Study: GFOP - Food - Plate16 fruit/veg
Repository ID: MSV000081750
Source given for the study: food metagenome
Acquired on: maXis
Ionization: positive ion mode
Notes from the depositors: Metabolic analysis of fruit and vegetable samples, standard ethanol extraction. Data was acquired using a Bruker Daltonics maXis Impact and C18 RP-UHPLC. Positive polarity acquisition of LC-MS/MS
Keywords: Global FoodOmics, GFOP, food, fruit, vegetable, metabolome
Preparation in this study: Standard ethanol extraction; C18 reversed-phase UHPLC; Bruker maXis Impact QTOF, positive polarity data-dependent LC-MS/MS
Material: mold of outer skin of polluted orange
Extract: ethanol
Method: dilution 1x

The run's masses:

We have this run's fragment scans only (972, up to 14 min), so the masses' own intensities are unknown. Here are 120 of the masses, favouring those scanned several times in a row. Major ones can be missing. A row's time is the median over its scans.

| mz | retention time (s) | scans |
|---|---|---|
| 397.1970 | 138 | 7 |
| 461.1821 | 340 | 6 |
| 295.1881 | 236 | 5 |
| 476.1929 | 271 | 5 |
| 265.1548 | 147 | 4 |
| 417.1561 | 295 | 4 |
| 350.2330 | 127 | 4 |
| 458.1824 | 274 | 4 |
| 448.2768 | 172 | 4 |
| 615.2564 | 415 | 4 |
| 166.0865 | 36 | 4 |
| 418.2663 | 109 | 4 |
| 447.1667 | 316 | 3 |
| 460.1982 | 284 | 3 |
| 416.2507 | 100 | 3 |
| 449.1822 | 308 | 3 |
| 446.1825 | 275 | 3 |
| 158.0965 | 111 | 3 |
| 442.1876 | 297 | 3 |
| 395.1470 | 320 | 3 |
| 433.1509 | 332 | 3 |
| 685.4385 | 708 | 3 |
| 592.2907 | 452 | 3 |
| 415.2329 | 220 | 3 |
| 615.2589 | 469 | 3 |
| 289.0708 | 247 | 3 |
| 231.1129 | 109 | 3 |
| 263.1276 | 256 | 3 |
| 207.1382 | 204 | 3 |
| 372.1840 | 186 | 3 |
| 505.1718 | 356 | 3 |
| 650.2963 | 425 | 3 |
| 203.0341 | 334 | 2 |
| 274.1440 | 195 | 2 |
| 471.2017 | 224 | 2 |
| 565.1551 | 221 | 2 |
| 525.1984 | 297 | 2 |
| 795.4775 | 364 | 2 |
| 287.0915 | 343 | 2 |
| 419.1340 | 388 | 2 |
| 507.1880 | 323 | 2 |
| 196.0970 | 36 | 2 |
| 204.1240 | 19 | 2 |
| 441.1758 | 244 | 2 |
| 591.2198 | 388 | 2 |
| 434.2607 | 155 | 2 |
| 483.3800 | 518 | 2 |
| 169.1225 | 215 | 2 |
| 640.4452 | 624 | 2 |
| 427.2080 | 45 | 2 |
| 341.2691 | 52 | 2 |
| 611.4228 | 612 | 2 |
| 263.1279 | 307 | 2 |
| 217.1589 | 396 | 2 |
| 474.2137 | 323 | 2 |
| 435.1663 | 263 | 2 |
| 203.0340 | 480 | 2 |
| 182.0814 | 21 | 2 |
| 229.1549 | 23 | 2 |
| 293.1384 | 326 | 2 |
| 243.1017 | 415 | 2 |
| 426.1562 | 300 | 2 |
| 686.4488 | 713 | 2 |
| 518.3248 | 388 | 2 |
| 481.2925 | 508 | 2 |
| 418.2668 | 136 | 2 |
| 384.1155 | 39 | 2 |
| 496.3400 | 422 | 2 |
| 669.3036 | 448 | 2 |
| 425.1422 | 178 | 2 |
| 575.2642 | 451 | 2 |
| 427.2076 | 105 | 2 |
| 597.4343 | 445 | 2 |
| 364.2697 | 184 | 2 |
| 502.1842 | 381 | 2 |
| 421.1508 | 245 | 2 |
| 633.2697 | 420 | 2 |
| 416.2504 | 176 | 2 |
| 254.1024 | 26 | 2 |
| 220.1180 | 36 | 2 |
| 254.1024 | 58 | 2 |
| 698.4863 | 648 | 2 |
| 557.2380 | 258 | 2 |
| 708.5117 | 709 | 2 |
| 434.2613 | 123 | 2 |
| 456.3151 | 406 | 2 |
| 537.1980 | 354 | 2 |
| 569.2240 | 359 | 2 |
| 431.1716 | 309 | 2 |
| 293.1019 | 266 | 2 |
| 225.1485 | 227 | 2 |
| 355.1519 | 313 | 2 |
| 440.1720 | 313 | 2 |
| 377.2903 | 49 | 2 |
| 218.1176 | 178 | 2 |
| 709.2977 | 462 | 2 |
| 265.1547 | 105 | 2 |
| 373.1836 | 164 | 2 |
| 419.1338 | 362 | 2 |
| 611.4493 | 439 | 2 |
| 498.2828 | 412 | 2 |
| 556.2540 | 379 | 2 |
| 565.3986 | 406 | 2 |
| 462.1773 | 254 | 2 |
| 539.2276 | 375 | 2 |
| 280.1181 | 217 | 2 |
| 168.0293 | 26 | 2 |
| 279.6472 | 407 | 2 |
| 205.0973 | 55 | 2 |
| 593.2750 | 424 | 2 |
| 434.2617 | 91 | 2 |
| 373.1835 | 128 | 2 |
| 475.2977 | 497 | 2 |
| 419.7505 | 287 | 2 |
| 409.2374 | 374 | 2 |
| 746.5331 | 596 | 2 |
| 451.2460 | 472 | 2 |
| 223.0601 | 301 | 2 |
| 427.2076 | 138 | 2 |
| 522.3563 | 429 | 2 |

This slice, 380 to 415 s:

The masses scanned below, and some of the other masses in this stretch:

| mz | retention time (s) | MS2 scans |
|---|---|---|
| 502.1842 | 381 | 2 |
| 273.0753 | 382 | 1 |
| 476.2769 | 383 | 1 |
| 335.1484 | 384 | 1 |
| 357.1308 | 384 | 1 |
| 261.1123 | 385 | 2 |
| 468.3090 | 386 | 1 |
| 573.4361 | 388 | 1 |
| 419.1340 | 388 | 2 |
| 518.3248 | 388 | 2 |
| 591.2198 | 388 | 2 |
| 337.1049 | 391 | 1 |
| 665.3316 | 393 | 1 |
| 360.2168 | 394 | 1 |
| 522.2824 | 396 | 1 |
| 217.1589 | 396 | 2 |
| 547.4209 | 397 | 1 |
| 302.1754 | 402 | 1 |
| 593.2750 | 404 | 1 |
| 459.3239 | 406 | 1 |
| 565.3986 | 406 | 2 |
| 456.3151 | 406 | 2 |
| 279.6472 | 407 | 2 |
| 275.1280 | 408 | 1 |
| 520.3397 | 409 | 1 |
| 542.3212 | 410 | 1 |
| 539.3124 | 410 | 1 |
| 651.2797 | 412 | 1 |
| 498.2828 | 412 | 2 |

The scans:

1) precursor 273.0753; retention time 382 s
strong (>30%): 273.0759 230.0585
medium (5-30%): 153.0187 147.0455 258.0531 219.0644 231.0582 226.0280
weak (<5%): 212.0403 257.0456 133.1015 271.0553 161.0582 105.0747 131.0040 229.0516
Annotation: Best ion formula, uncertain: C15H13O5+.

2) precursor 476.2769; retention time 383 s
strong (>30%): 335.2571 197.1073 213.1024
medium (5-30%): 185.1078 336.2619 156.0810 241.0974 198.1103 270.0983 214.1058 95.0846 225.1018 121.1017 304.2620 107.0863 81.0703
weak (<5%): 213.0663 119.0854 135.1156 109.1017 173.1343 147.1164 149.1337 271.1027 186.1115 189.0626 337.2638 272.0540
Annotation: Lipid: LPE 18:3 (C23H42NO7P, [M+H]+). The chain is known only by its carbons and double bonds.
Peak formulas, by exact mass: 81.0703 = C6H9+; 95.0846 = C7H11+; 107.0863 = C8H11+; 109.1017 = C8H13+; 119.0854 = C9H11+; 121.1017 = C9H13+; 147.1164 = C11H15+; 156.0810 = C11H10N+; 335.2571 = C21H35O3+

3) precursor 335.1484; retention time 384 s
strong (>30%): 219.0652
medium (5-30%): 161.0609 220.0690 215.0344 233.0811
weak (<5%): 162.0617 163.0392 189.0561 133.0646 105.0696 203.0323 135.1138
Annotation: Best ion formula, uncertain: C18H23O6+. This ion alone may not settle the call.
Peak formulas, by exact mass: 163.0392 = C9H7O3+; 219.0652 = C12H11O4+; 233.0811 = C13H13O4+

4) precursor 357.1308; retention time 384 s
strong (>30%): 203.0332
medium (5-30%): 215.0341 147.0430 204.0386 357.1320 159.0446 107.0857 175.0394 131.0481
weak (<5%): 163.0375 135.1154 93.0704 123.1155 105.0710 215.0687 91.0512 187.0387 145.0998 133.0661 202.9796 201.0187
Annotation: Best ion formula, uncertain: C18H22NaO6+.
Peak formulas, by exact mass: 107.0857 = C8H11+; 159.0446 = C10H7O2+; 163.0375 = C7H8NaO3+; 175.0394 = C10H7O3+; 203.0332 = C11H7O4+; 215.0341 = C12H7O4+; 357.1320 = precursor

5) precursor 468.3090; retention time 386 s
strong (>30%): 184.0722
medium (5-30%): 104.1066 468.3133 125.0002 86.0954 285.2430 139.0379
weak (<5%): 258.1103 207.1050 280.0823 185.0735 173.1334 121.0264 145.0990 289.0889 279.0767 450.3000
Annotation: [M+H]+ of LPC 14:0, C22H46NO7P (rule-based lipid annotation).
Peak formulas, by exact mass: 104.1066 = C5H14NO+; 125.0002 = C2H6O4P+; 258.1103 = C8H21NO6P+; 285.2430 = C17H33O3+; 468.3133 = precursor

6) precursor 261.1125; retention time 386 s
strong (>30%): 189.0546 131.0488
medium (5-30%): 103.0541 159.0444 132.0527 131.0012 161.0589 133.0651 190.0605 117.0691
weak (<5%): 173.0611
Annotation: Likely formula C15H16O4 ([M+H]+, ion C15H17O4+). Class: Coumarins and derivatives.
Ranked candidates: Meranzin, COc1ccc2ccc(=O)oc2c1CC(O)C(C)(C)O as [M+H-H2O]+ 0.13; Isomeranzin, COc1ccc2ccc(=O)oc2c1CC(=O)C(C)C as [M+H]+ 0.09; Meranzin, COc1ccc2ccc(=O)oc2c1CC1OC1(C)C as [M+H]+ 0.08; none of these 0.70
Peak formulas, by exact mass: 103.0541 = C8H7+; 117.0691 = C9H9+; 131.0488 = C9H7O+; 133.0651 = C9H9O+; 159.0444 = C10H7O2+; 161.0589 = C10H9O2+; 189.0546 = C11H9O3+ loss of C4H8O

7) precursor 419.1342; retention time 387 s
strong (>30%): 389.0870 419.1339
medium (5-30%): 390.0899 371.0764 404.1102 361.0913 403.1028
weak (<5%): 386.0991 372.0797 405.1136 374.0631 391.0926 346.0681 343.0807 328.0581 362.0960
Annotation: [M+H]+ of C21H22O9; a weak lead is 7-Hydroxy-3,3',4',5,6,8-hexamethoxyflavone, COc1ccc(-c2oc3c(OC)c(O)c(OC)c(OC)c3c(=O)c2OC)cc1OC or something close to it. Class: Flavonoids.
Peak formulas, by exact mass: 361.0913 = C18H17O8+ loss of C3H6O; 371.0764 = C19H15O8+; 389.0870 = C19H17O9+ loss of C2H6; 403.1028 = C20H19O9+ loss of CH4; 404.1102 = C20H20O9+•; 419.1339 = precursor

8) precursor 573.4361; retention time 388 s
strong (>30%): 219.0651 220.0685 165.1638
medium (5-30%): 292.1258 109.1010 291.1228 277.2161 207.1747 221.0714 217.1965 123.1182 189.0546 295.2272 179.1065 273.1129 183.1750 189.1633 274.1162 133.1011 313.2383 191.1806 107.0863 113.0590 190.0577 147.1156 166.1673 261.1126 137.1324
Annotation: Best ion formula, uncertain: C32H61O8+.
Peak formulas, by exact mass: 107.0863 = C8H11+; 109.1010 = C8H13+; 113.0590 = C6H9O2+; 133.1011 = C10H13+; 137.1324 = C10H17+; 165.1638 = C12H21+; 179.1065 = C11H15O2+; 183.1750 = C12H23O+; 189.0546 = C11H9O3+; 189.1633 = C14H21+; 207.1747 = C14H23O+; 219.0651 = C12H11O4+; 261.1126 = C15H17O4+; 277.2161 = C18H29O2+; 295.2272 = C18H31O3+; 313.2383 = C18H33O4+

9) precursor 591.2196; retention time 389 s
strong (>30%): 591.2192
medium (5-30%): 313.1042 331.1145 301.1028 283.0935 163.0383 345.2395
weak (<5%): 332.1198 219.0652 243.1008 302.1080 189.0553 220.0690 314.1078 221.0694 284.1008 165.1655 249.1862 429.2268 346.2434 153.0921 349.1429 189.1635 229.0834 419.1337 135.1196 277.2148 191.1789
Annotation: Likely formula C31H36O10 ([M+Na]+, ion C31H36NaO10+).
Peak formulas, by exact mass: 163.0383 = C9H7O3+; 189.0553 = C11H9O3+; 189.1635 = C14H21+; 219.0652 = C12H11O4+; 229.0834 = C12H14NaO3+; 243.1008 = C15H15O3+; 283.0935 = C15H16NaO4+; 313.1042 = C16H18NaO5+; 331.1145 = C16H20NaO6+; 349.1429 = C22H21O4+; 429.2268 = C25H33O6+; 591.2192 = precursor

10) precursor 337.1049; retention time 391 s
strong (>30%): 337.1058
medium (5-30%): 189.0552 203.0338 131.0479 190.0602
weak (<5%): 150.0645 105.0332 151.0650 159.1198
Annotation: The ion is C18H18NaO5+.
Peak formulas, by exact mass: 105.0332 = C7H5O+; 189.0552 = C11H9O3+; 203.0338 = C11H7O4+; 337.1058 = precursor

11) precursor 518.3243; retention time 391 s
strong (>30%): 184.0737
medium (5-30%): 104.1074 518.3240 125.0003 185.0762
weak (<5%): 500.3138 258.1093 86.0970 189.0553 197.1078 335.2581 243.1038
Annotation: Lipid: LPC 18:3 (C26H48NO7P, [M+H]+).
Peak formulas, by exact mass: 104.1074 = C5H14NO+; 125.0003 = C2H6O4P+; 184.0737 = C5H15NO4P+; 518.3240 = precursor

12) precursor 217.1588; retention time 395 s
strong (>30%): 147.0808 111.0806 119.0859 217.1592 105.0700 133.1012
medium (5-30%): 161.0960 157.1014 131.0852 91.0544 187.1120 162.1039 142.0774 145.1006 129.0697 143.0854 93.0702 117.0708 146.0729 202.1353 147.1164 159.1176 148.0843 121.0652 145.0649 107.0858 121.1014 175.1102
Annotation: The ion is C15H21O+.
Peak formulas, by exact mass: 91.0544 = C7H7+; 93.0702 = C7H9+; 105.0700 = C8H9+; 107.0858 = C8H11+; 111.0806 = C7H11O+; 117.0708 = C9H9+; 119.0859 = C9H11+ loss of C6H10O; 121.0652 = C8H9O+ loss of C7H12; 121.1014 = C9H13+ loss of C6H8O; 129.0697 = C10H9+ loss of C5H12O; 131.0852 = C10H11+ loss of C5H10O; 133.1012 = C10H13+ loss of C5H8O; 142.0774 = C11H10+•; 143.0854 = C11H11+ loss of C4H10O; 145.0649 = C10H9O+ loss of C5H12; 145.1006 = C11H13+ loss of C4H8O; 146.0729 = C10H10O+•; 147.0808 = C10H11O+ loss of C5H10; 147.1164 = C11H15+ loss of C4H6O; 157.1014 = C12H13+ loss of C3H8O; 159.1176 = C12H15+ loss of C3H6O; 161.0960 = C11H13O+ loss of C4H8; 162.1039 = C11H14O+•; 187.1120 = C13H15O+ loss of C2H6; 202.1353 = C14H18O+•; 217.1592 = precursor

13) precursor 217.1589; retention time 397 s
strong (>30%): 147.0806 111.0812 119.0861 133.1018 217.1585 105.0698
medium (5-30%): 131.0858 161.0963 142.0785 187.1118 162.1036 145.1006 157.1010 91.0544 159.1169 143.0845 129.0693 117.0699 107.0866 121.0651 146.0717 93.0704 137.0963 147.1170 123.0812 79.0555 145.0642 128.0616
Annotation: The ion is C15H21O+.
Peak formulas, by exact mass: 91.0544 = C7H7+; 93.0704 = C7H9+; 105.0698 = C8H9+; 111.0812 = C7H11O+; 117.0699 = C9H9+; 119.0861 = C9H11+ loss of C6H10O; 121.0651 = C8H9O+ loss of C7H12; 123.0812 = C8H11O+ loss of C7H10; 129.0693 = C10H9+ loss of C5H12O; 131.0858 = C10H11+ loss of C5H10O; 133.1018 = C10H13+ loss of C5H8O; 137.0963 = C9H13O+ loss of C6H8; 142.0785 = C11H10+•; 145.0642 = C10H9O+ loss of C5H12; 145.1006 = C11H13+ loss of C4H8O; 146.0717 = C10H10O+•; 147.0806 = C10H11O+ loss of C5H10; 147.1170 = C11H15+ loss of C4H6O; 157.1010 = C12H13+ loss of C3H8O; 159.1169 = C12H15+ loss of C3H6O; 161.0963 = C11H13O+ loss of C4H8; 162.1036 = C11H14O+•; 187.1118 = C13H15O+ loss of C2H6; 217.1585 = precursor

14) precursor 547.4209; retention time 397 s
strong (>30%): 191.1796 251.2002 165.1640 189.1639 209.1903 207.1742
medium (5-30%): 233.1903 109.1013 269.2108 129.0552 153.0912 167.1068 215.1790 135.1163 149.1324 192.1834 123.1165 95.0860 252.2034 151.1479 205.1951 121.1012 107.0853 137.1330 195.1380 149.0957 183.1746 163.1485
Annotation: Formula candidates: C30H59O8+, score 0.83. Top candidate: [M+H]+ of C30H58O8. Under C30H59O8+: fragments: 269.2108 C16H29O3+, 251.2002 C16H27O2+, 233.1903 C16H25O+, 215.1790 C16H23+, 209.1903 C14H25O+, 207.1742 C14H23O+, 205.1951 C15H25+, 195.1380 C12H19O2+, 191.1796 C14H23+, 189.1639 C14H21+, 183.1746 C12H23O+, 167.1068 C10H15O2+, 165.1640 C12H21+, 163.1485 C12H19+, 153.0912 C9H13O2+, 151.1479 C11H19+, 149.1324 C11H17+, 149.0957 C10H13O+, 137.1330 C10H17+, 135.1163 C10H15+, 129.0552 C6H9O3+, 123.1165 C9H15+, 121.1012 C9H13+, 109.1013 C8H13+, 107.0853 C8H11+, 95.0860 C7H11+.

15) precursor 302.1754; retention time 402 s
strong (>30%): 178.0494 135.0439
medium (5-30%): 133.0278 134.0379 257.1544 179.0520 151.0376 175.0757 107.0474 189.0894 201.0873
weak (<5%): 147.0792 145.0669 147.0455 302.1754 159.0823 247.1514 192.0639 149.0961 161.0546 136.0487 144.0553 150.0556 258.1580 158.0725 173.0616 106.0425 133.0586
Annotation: Formula candidates: C18H24NO3+, score 0.79. Top candidate: [M+H]+ of C18H23NO3. Under C18H24NO3+: fragments: 257.1544 C17H21O2+, 178.0494 C9H8NO3+, 175.0757 C11H11O2+, 135.0439 C8H7O2+, 133.0278 C8H5O2+.

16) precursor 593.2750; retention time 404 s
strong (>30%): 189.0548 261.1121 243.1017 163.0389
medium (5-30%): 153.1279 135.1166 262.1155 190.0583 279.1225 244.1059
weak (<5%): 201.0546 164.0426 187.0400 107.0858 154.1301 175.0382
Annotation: Best ion formula, uncertain: C34H41O9+.
Peak formulas, by exact mass: 135.1166 = C10H15+; 153.1279 = C10H17O+; 163.0389 = C9H7O3+; 189.0548 = C11H9O3+; 243.1017 = C15H15O3+; 261.1121 = C15H17O4+; 279.1225 = C15H19O5+

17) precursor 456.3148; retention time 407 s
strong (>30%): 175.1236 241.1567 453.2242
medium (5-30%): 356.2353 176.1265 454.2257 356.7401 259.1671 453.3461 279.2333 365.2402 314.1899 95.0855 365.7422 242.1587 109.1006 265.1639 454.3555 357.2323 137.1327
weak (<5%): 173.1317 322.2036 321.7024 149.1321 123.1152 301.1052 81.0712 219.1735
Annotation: Fragments with one fitting formula: 137.1327 C10H17+, 95.0855 C7H11+.

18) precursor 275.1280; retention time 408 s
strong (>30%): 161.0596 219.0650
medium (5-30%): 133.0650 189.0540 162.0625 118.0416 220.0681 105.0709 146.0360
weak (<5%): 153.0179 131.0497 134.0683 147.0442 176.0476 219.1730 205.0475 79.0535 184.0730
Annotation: The ion is C16H19O4+. Class: Coumarins and derivatives.
Peak formulas, by exact mass: 105.0709 = C8H9+; 131.0497 = C9H7O+; 133.0650 = C9H9O+; 153.0179 = C7H5O4+; 161.0596 = C10H9O2+; 189.0540 = C11H9O3+ loss of C5H10O; 219.0650 = C12H11O4+ loss of C4H8

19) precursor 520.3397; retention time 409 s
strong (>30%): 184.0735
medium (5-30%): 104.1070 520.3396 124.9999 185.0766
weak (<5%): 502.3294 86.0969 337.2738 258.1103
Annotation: Level 3: LPC 18:2 | C26H50NO7P | [M+H]+. Double-bond position and branching are not determined.
Peak formulas, by exact mass: 104.1070 = C5H14NO+; 124.9999 = C2H6O4P+; 184.0735 = C5H15NO4P+; 502.3294 = C26H49NO6P+ loss of H2O; 520.3396 = precursor

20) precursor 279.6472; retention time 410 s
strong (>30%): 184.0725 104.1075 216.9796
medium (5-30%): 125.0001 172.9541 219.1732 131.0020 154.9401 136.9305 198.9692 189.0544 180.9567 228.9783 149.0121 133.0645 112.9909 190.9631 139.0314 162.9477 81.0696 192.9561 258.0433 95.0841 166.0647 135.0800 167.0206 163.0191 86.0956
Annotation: No annotation.

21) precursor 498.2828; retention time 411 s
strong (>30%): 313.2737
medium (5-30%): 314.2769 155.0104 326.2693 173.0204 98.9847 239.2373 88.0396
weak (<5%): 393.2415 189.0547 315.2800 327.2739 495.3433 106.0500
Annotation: Probably LPS 16:0, C22H44NO9P, as [M+H]+.
Peak formulas, by exact mass: 88.0396 = C3H6NO2+; 98.9847 = H4O4P+; 155.0104 = C3H8O5P+; 173.0204 = C3H10O6P+; 239.2373 = C16H31O+; 313.2737 = C19H37O3+; 326.2693 = C19H36NO3+

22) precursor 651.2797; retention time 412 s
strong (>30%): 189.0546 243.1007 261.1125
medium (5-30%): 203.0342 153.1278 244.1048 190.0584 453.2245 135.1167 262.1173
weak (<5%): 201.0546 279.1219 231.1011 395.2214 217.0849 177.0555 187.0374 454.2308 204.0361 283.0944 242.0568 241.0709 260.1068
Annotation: Fragments with one fitting formula: 153.1278 C10H17O+, 135.1167 C10H15+.

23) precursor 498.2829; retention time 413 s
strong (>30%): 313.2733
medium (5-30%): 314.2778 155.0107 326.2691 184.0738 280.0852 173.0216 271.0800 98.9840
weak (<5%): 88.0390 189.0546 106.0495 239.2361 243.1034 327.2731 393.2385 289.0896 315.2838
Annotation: Probably LPS 16:0, C22H44NO9P, as [M+H]+.
Peak formulas, by exact mass: 88.0390 = C3H6NO2+; 98.9840 = H4O4P+; 155.0107 = C3H8O5P+; 173.0216 = C3H10O6P+; 184.0738 = C5H15NO4P+; 313.2733 = C19H37O3+; 326.2691 = C19H36NO3+

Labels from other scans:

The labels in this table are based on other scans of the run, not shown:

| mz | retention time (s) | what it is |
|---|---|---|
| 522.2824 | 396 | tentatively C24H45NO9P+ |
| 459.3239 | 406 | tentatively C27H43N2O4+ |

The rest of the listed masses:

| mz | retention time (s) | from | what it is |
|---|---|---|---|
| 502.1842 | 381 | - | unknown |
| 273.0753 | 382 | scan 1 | tentatively C15H13O5+ |
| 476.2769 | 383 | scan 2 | LPE 18:3, C23H42NO7P [M+H]+ |
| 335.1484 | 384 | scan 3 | tentatively C18H23O6+ |
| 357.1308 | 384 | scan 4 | tentatively C18H22NaO6+ |
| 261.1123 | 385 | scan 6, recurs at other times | probably C15H16O4 [M+H]+ (perhaps background, or a peak's tail) |
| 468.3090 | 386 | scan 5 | LPC 14:0, C22H46NO7P [M+H]+ |
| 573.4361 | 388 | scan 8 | tentatively C32H61O8+ |
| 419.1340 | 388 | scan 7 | tentatively 7-Hydroxy-3,3',4',5,6,8-hexamethoxyflavone or an isomer, C21H22O9 [M+H]+ |
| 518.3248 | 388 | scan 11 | LPC 18:3, C26H48NO7P [M+H]+ |
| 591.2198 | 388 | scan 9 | probably C31H36O10 [M+Na]+ |
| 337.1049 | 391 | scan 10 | C18H18NaO5+ |
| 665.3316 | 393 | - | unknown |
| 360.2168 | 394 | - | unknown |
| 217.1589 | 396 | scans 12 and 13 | C15H21O+ |
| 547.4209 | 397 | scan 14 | unknown |
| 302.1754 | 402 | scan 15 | unknown |
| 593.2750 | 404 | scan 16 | tentatively C34H41O9+ |
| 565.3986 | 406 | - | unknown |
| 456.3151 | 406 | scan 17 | unknown |
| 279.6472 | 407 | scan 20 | unknown |
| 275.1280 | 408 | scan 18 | C16H19O4+ |
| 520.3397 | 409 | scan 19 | LPC 18:2, C26H50NO7P [M+H]+ |
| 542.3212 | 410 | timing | probably [M+Na]+ of the molecule that gives 520.3397 (LPC 18:2) |
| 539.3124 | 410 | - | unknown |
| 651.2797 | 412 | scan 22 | unknown |
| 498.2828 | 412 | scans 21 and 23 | likely LPS 16:0, C22H44NO9P [M+H]+ |

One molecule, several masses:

- At 409 s, 2 masses probably come from one molecule, LPC 18:2 (C26H50NO7P): 520.3397 [M+H]+ and 542.3212 [M+Na]+.